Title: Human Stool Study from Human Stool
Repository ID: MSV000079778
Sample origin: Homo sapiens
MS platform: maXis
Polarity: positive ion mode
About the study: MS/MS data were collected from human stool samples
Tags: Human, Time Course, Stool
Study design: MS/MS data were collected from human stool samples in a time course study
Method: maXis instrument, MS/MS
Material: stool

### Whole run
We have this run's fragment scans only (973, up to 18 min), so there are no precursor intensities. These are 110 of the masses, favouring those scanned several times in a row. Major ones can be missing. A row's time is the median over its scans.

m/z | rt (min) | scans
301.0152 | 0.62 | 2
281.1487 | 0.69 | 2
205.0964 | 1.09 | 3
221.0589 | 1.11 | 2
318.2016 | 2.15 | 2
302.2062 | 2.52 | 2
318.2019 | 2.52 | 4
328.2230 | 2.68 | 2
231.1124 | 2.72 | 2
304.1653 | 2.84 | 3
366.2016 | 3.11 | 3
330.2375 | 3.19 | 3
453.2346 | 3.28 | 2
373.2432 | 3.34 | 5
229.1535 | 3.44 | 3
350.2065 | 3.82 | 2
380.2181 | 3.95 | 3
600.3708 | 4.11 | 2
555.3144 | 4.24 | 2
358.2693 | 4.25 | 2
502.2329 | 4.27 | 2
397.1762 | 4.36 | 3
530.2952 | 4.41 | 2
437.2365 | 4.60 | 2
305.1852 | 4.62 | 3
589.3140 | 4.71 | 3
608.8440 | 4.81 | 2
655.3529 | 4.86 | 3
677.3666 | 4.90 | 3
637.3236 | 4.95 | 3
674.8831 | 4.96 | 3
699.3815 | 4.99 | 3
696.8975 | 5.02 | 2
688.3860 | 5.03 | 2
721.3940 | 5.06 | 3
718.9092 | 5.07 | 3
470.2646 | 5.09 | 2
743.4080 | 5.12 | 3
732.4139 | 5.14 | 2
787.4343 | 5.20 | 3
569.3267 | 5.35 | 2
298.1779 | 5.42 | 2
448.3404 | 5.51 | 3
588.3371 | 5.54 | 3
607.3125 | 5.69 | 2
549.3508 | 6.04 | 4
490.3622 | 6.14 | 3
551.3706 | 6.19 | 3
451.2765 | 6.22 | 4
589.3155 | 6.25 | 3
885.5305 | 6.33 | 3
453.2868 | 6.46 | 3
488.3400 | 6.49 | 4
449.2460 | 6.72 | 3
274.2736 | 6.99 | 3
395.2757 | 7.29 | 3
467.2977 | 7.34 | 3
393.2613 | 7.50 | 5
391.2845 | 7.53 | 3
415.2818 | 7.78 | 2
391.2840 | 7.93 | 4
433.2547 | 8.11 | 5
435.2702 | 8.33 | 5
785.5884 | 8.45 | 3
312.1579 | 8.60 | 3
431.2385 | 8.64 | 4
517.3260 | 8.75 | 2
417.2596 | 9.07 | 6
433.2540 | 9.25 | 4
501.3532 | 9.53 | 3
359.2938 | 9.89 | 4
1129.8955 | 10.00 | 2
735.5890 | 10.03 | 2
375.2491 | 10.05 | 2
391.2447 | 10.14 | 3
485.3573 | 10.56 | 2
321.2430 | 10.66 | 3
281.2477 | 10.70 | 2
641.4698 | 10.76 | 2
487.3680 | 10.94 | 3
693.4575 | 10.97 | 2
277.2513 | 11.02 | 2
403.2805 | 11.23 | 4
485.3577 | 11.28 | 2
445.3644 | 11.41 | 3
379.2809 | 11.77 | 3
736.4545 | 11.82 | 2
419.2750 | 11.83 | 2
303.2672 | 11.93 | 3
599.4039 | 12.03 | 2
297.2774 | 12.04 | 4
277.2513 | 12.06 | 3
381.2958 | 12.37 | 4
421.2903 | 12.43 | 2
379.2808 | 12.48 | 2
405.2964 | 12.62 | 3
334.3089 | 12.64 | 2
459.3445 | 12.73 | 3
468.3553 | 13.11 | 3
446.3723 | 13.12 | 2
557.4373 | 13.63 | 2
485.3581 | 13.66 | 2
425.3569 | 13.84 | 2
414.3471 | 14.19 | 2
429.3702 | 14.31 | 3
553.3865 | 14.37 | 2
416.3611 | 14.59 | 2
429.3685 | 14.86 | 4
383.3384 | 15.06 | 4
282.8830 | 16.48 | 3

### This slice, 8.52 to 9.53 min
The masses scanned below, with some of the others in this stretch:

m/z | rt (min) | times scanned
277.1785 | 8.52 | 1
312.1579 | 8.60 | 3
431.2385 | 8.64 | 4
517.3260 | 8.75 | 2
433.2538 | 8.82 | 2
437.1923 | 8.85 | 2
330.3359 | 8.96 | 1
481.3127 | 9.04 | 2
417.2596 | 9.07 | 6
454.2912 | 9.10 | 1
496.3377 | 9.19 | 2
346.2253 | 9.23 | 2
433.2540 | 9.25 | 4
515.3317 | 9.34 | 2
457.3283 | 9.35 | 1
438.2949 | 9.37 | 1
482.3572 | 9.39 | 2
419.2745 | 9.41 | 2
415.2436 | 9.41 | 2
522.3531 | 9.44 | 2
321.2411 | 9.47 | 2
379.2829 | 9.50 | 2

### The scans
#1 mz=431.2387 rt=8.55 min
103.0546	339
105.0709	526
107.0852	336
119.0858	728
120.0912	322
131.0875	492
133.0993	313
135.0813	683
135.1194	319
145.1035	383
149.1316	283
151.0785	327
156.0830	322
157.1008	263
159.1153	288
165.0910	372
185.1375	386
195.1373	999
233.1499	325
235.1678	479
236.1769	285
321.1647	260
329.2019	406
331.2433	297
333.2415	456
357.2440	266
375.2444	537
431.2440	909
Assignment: Peaks explained: 195.1373 C12H19O2+, 135.0813 C9H11O+, 119.0858 C9H11+. Best ion formula, uncertain: C23H36NaO6+. Estimated probability 0.57.

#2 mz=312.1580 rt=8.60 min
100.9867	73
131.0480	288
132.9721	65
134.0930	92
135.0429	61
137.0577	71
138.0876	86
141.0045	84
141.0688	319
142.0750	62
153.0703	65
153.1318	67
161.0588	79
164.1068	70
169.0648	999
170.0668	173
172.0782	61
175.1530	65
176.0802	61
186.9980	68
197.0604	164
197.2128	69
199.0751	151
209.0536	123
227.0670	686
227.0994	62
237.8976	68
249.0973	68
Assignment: Composition C19H22NO3+; not identified further. This scan alone may not settle the call. Estimated probability 0.96.

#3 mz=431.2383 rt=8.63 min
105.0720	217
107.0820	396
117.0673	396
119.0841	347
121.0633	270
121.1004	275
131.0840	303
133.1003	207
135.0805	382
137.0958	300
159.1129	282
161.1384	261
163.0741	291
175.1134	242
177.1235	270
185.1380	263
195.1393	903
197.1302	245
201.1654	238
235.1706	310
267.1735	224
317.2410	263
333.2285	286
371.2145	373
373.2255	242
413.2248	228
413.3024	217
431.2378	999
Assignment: By mass alone: 161.1384 C6H17N4O+. Ranked ion formulas (unconfirmed): C19H32N6NaO4+, score 0.40. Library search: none.

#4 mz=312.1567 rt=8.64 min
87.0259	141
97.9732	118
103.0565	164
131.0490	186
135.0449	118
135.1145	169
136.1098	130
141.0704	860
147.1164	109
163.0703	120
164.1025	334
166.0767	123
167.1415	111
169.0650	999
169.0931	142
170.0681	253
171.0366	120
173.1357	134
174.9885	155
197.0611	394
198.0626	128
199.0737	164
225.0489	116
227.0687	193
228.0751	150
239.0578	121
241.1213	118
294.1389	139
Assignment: Fragment formulas: 227.0687 C14H11O3+, 197.0611 C13H9O2+, 169.0650 C12H9O+, 141.0704 C11H9+. Tentatively Piperettine, O=C(C=CC=CC=Cc1ccc2c(c1)OCO2)N1CCCCC1 (C19H21NO3, [M+H]+).

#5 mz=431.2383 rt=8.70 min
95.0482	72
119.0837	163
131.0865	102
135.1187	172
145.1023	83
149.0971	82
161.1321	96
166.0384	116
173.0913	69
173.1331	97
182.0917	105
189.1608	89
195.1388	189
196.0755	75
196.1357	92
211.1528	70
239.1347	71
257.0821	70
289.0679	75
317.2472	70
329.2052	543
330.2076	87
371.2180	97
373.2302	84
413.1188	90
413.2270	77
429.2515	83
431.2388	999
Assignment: Mass differences fit H2O to 413.2270, C2H4O2 to 371.2180. Best ion formula, uncertain: C23H36NaO6+.

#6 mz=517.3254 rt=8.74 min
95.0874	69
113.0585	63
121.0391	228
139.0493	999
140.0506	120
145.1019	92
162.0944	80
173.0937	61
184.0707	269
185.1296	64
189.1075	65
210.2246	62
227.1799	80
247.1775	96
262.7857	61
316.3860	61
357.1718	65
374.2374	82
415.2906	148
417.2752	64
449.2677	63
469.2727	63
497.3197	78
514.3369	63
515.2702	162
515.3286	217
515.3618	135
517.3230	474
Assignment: Fragment formulas: 139.0493 C6H7N2O2+, 121.0391 C6H5N2O+. Best ion formula, uncertain: C29H45N2O6+. Estimated probability 0.54.

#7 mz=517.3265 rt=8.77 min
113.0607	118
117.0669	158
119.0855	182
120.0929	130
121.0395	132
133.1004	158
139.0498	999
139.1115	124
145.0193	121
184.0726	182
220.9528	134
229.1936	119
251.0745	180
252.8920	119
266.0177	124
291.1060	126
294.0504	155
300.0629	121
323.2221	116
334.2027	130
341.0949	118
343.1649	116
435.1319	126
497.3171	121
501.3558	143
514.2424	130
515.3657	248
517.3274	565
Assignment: By mass alone: 119.0855 C9H11+, 113.0607 C6H9O2+. No formula scored well. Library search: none.

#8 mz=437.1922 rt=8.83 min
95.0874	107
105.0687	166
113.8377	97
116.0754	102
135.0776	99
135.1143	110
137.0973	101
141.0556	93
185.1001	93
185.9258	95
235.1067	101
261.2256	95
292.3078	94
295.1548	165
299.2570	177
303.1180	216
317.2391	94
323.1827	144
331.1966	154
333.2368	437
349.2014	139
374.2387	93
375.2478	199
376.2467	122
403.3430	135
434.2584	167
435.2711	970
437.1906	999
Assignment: By mass alone: 137.0973 C9H13O+. No formula scored well. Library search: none.

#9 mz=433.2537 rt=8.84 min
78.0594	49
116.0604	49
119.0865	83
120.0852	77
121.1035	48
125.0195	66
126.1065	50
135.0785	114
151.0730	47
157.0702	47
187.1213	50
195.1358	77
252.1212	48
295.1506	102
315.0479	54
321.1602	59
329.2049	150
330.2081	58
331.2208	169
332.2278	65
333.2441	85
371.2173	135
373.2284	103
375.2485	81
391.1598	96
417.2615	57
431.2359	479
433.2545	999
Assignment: By mass alone: 119.0865 C9H11+. No formula scored well. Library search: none.

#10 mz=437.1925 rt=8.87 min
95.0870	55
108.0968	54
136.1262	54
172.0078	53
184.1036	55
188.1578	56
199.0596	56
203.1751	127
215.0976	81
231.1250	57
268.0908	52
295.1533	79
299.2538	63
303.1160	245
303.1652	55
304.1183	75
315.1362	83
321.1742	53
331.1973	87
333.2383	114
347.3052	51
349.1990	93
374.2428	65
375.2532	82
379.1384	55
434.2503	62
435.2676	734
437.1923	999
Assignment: Best ion formula, uncertain: C24H30NaO6+. This ion alone may not settle the call.

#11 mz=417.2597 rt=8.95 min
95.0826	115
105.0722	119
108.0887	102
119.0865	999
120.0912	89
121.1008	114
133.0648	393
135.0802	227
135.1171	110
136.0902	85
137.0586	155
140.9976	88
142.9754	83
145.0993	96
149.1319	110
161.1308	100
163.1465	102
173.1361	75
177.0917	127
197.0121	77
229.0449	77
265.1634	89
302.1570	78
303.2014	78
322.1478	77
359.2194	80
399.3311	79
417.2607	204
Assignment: Best ion formula, uncertain: C23H38NaO5+. This scan alone may not settle the call. Estimated probability 0.76.

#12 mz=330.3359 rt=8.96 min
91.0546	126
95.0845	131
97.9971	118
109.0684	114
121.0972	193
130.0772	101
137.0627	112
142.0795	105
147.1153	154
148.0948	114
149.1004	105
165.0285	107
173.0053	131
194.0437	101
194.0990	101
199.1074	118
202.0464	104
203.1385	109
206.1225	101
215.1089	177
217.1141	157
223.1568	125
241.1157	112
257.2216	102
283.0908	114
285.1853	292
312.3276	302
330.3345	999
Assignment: Mass differences fit H2O to 312.3276. Fragments: 312.3276 C20H42NO+, 95.0845 C7H11+. Best ion formula, uncertain: C20H44NO2+. Some main peaks are unassigned, so the spectrum may be mixed.

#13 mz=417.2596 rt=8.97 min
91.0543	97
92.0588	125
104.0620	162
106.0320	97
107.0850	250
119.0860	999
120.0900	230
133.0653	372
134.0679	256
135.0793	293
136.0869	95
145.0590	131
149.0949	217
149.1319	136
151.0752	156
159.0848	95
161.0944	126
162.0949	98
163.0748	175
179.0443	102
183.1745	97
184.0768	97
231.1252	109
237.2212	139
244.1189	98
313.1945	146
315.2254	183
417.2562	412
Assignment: Best ion formula, uncertain: C23H38NaO5+. This scan alone may not settle the call. Estimated probability 0.76.

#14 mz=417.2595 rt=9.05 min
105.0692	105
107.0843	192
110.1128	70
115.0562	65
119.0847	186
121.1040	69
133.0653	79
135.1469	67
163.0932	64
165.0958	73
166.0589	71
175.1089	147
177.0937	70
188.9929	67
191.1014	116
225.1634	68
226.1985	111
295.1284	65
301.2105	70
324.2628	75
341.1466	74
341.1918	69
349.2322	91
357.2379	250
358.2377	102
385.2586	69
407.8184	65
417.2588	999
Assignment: Mass differences fit C2H4O2 to 357.2379. Best ion formula, uncertain: C23H38NaO5+.

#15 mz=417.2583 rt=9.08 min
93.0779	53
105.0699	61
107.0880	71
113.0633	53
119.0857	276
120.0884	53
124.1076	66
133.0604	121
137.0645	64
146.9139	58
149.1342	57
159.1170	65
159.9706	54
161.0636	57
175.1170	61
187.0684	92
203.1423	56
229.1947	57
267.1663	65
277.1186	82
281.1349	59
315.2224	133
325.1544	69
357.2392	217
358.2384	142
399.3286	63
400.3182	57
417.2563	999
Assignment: Mass differences fit C2H4O2 to 357.2392. By mass alone: 159.1170 C12H15+, 119.0857 C9H11+, 105.0699 C8H9+. No formula scored well. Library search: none.

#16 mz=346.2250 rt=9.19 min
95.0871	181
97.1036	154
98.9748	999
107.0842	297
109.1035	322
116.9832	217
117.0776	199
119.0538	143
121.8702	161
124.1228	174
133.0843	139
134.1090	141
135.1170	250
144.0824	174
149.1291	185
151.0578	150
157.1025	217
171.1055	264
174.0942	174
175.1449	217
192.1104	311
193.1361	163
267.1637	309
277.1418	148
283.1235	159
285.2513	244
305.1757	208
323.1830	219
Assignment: By mass alone: 135.1170 C10H15+. No formula scored well. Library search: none.

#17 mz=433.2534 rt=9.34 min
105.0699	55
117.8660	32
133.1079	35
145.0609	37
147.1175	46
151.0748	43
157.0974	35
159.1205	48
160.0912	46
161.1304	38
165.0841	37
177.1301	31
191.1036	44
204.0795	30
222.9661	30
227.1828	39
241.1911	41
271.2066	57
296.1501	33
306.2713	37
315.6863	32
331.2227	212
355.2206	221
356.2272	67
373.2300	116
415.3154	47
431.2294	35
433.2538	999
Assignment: By mass alone: 147.1175 C11H15+, 105.0699 C8H9+. No formula scored well. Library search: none.

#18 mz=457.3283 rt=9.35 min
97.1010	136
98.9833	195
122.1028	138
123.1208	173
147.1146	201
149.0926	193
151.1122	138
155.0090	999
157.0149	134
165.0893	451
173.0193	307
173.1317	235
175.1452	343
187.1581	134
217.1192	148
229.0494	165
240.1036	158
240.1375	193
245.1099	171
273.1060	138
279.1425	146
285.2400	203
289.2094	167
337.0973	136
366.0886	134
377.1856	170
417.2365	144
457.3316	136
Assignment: Best ion formula, uncertain: C29H45O4+. This scan alone may not settle the call. Some main peaks are unassigned, so the spectrum may be mixed.

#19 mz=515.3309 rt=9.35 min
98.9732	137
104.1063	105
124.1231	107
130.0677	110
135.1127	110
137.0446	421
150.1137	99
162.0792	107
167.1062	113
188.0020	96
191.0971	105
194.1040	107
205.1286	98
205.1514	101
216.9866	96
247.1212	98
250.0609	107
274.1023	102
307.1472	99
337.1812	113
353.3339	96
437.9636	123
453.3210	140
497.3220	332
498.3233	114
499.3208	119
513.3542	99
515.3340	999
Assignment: Mass differences fit H2O to 497.3220. Fragments: 497.3220 C26H45N2O7+, 167.1062 C10H15O2+, 137.0446 C4H9O5+, 135.1127 C5H15N2O2+. [M+H]+ of C26H46N2O8; a weak lead is Serratamolide-A, CCCCCCCC1CC(=O)NC(CO)C(=O)OC(CCCCCCC)CC(=O)NC(CO)C(=O)O1 or something close to it.

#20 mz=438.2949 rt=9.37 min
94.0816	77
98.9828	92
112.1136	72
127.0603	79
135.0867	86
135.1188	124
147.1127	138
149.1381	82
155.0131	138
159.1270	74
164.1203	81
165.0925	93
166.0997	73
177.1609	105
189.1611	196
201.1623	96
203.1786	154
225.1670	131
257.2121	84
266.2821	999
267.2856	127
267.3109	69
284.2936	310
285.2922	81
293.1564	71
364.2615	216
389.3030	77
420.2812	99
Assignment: Assigned product ions: 364.2615 C18H39NO4P+, 284.2936 C18H38NO+, 266.2821 C18H36N+, 257.2121 C15H29O3+, 203.1786 C15H23+, 201.1623 C15H21+. Tentatively the lipid LPE O-16:1 (C21H44NO6P, [M+H]+). Estimated probability 0.55.

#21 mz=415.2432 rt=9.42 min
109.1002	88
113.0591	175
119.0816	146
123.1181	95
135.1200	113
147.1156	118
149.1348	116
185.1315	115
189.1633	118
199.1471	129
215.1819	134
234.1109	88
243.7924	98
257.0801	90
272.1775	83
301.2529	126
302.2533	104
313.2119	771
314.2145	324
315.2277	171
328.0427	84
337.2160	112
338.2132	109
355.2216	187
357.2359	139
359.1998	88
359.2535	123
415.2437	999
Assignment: Mass differences fit C2H4O2 to 355.2216. By mass alone: 123.1181 C9H15+. No formula scored well. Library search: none.

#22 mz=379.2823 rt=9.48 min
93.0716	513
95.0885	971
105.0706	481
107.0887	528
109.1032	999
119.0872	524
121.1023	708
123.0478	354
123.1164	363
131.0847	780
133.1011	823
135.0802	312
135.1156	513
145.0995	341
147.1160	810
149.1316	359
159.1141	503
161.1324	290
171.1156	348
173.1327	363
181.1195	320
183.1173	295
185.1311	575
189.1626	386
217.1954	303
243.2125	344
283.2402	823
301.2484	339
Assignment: Composition C23H39O4+; not identified further. This scan alone may not settle the call. Estimated probability 0.98.

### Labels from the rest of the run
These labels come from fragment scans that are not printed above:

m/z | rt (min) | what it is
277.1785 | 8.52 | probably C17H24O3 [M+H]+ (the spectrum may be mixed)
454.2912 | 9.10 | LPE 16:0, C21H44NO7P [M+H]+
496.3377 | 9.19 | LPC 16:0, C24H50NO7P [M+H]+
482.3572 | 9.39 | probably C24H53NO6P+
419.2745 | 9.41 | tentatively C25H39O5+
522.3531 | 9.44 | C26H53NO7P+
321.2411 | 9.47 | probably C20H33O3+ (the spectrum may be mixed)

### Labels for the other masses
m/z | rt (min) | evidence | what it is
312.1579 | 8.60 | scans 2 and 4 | tentatively Piperettine, C19H21NO3 [M+H]+
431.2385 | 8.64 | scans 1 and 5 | tentatively C23H36NaO6+
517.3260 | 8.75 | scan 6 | tentatively C29H45N2O6+
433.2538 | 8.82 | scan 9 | no label
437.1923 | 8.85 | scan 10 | tentatively C24H30NaO6+
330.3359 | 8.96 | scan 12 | tentatively C20H44NO2+ (the spectrum may be mixed)
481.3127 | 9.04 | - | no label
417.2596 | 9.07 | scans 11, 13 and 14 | tentatively C23H38NaO5+
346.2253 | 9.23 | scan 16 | no label
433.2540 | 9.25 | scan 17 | no label
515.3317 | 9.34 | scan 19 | tentatively Serratamolide-A or an isomer, C26H46N2O8 [M+H]+
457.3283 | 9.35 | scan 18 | tentatively C29H45O4+ (the spectrum may be mixed)
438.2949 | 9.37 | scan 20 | tentatively LPE O-16:1, C21H44NO6P [M+H]+
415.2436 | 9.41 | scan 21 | no label
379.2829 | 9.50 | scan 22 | probably C23H39O4+